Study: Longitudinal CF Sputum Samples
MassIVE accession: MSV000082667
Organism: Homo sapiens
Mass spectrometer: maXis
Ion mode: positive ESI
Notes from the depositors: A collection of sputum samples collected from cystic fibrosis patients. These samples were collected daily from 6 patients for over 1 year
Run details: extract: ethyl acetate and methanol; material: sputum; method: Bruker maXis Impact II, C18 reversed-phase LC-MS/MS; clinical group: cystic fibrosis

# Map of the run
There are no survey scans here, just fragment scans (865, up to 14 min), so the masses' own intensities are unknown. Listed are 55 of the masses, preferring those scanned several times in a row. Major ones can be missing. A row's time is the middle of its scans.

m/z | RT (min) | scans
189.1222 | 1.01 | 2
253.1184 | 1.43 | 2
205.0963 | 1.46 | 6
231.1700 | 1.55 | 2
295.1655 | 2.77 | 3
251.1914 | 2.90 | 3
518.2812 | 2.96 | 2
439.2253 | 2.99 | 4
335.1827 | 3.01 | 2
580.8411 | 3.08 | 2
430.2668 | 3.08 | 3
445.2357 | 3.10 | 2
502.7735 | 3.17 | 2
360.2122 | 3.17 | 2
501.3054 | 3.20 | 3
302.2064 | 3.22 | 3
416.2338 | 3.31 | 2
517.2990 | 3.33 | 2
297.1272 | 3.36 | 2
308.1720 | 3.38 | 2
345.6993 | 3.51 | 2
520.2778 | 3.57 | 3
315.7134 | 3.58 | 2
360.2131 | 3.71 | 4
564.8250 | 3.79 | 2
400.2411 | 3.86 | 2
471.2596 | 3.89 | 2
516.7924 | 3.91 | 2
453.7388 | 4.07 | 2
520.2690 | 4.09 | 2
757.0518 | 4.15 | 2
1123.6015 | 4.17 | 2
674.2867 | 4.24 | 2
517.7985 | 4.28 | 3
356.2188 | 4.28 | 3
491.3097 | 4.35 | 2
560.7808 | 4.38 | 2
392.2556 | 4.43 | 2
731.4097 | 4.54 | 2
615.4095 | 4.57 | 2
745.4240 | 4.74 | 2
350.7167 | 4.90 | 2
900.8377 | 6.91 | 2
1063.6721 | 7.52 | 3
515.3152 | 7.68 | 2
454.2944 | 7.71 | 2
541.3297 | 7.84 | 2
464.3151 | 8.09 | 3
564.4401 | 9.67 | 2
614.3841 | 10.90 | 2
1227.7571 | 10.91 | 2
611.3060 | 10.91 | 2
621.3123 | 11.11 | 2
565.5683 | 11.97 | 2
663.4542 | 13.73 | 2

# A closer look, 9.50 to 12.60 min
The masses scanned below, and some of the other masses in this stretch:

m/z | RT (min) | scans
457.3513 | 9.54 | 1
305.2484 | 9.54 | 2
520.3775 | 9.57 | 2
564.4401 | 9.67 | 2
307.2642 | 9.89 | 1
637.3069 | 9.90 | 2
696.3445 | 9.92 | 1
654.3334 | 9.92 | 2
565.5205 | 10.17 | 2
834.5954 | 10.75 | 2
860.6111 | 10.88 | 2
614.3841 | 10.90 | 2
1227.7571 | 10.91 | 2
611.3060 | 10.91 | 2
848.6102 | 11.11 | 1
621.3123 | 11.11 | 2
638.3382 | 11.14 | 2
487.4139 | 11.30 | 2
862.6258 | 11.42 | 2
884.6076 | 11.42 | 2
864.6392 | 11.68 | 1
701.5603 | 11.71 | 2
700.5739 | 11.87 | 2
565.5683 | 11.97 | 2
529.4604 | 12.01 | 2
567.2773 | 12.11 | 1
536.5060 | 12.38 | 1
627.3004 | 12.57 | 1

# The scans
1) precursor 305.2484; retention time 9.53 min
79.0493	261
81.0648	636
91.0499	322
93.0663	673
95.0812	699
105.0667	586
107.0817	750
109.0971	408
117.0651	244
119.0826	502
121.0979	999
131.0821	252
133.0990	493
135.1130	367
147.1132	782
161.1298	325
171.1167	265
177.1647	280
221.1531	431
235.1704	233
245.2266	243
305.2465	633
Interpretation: Composition C20H33O2+; not identified further. Much of the strong signal is not assigned to this ion.

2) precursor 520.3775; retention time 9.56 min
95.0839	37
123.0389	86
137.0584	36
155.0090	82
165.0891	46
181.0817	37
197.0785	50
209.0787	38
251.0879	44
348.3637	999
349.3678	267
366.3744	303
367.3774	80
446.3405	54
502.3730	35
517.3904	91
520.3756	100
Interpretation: Likely the lipid LPE O-22:2 (C27H54NO6P, [M+H]+). (p = 0.87).
Peaks:
  520.3756: precursor
  446.3405: C24H49NO4P+ loss of C3H6O2
  366.3744: C24H48NO+
  348.3637: C24H46N+

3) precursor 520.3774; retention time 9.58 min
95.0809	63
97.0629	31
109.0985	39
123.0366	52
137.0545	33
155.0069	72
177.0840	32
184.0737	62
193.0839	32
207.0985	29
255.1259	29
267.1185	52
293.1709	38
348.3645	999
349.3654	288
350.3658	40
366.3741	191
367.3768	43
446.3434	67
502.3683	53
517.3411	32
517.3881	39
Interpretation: Best ion formula, uncertain: C27H55NO6P+. This scan alone may not settle the call.

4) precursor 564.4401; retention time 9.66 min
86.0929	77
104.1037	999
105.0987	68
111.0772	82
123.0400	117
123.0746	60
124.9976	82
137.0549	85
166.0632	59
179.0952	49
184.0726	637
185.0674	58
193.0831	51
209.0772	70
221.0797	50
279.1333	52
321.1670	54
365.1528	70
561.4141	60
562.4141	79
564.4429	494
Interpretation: Composition C30H63NO6P+; not identified further. This scan alone may not settle the call.

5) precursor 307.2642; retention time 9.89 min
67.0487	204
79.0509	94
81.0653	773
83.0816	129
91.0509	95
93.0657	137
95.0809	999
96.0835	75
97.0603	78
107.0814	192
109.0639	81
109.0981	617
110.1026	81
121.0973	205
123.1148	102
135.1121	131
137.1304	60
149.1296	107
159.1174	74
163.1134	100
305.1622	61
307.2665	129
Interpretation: Composition C20H35O2+; not identified further. This scan alone may not settle the call. Much of the strong signal is not assigned to this ion.

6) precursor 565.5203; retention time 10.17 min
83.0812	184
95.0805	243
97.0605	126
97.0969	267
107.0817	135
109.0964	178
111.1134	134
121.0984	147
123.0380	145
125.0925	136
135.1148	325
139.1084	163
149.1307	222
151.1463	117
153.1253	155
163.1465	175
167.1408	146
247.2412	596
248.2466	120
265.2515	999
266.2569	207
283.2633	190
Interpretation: Composition C36H69O4+; not identified further. This scan alone may not settle the call. Much of the strong signal is not assigned to this ion.

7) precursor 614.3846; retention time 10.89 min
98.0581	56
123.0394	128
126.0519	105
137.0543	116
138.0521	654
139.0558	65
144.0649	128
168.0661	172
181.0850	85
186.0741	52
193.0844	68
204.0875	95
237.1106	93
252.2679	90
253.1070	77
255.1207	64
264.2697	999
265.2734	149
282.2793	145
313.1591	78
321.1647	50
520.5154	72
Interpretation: By mass alone: 168.0661 C8H10NO3+, 144.0649 C6H10NO3+.

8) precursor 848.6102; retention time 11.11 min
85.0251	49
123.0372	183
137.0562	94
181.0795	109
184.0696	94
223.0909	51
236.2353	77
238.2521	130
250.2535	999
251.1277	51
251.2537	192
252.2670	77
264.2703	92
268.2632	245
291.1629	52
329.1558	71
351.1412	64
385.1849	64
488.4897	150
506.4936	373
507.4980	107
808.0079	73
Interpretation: Likely the lipid Hex2Cer 33:1;O2 (C45H85NO13, [M+H]+). (p = 0.76).
Peaks:
  506.4936: C33H64NO2+
  385.1849: C19H29O8+
  351.1412: C18H23O7+
  268.2632: C17H34NO+
  252.2670: C17H34N+
  251.1277: C14H19O4+
  250.2535: C17H32N+
  238.2521: C16H32N+
  236.2353: C16H30N+

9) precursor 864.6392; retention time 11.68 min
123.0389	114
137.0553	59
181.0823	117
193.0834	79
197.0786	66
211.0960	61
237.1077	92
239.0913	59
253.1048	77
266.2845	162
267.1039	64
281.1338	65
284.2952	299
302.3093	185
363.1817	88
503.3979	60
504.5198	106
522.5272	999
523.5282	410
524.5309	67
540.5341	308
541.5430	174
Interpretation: Composition C46H90NO13+; not identified further.

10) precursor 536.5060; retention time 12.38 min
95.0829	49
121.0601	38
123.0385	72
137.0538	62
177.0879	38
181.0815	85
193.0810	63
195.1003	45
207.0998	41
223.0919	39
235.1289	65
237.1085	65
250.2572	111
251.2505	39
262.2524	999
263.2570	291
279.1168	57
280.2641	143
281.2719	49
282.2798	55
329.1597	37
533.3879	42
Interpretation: Likely formula C34H65NO3 ([M+H]+, ion C34H66NO3+). This scan alone may not settle the call. (p = 0.75).
Peaks:
  282.2798: C18H36NO+
  280.2641: C18H34NO+
  262.2524: C18H32N+
  195.1003: C11H15O3+

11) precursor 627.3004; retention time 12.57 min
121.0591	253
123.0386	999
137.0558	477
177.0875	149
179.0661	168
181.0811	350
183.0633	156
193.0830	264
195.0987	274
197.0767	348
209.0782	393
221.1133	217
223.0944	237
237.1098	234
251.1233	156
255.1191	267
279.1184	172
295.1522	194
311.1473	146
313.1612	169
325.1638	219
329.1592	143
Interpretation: Best ion formula, uncertain: C33H50NaO6P2+. This ion alone may not settle the call.

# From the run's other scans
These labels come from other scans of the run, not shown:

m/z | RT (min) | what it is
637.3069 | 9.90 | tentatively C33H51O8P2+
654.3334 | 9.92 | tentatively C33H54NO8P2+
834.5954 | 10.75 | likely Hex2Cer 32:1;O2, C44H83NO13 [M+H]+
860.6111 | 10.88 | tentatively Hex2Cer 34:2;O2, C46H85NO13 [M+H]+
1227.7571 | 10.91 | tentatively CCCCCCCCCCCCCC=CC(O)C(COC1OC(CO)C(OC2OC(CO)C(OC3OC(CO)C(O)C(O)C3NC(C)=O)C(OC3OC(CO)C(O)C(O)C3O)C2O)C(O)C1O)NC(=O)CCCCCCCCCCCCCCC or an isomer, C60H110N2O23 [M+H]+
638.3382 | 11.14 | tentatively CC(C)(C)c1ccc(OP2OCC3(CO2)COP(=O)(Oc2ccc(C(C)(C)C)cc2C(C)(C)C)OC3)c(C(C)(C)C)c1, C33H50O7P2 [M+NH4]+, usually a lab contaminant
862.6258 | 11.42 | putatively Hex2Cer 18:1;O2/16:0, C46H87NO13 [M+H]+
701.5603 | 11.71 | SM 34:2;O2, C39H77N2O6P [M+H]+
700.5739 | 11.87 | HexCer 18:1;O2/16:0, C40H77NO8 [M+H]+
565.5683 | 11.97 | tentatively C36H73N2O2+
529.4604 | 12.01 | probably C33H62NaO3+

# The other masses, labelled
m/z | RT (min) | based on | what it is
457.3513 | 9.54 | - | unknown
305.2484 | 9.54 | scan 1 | probably C20H33O2+ (the spectrum may be mixed)
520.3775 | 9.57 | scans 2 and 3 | likely LPE O-22:2, C27H54NO6P [M+H]+
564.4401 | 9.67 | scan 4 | probably C30H63NO6P+
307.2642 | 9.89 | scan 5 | probably C20H35O2+ (the spectrum may be mixed)
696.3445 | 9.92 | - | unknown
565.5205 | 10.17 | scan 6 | probably C36H69O4+ (the spectrum may be mixed)
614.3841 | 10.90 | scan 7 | unknown
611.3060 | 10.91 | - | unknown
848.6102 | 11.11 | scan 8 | likely Hex2Cer 33:1;O2, C45H85NO13 [M+H]+
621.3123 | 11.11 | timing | probably [M+H]+ of the molecule that gives 638.3382 (C33H50O7P2), usually a lab contaminant
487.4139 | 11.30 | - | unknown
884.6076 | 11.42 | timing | probably [M+Na]+ of the molecule that gives 862.6258 (putatively Hex2Cer 18:1;O2/16:0)
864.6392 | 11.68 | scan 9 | probably C46H90NO13+
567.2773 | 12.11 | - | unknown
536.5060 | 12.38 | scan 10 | probably C34H65NO3 [M+H]+
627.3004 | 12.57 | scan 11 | tentatively C33H50NaO6P2+

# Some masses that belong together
- At 11.14 min, 2 masses probably come from one molecule, tentatively CC(C)(C)c1ccc(OP2OCC3(CO2)COP(=O)(Oc2ccc(C(C)(C)C)cc2C(C)(C)C)OC3)c(C(C)(C)C)c1 (C33H50O7P2), usually a lab contaminant: 638.3382 [M+NH4]+ and 621.3123 [M+H]+.
- At 11.42 min, 2 masses probably come from one molecule, putatively Hex2Cer 18:1;O2/16:0 (C46H87NO13): 862.6258 [M+H]+ and 884.6076 [M+Na]+.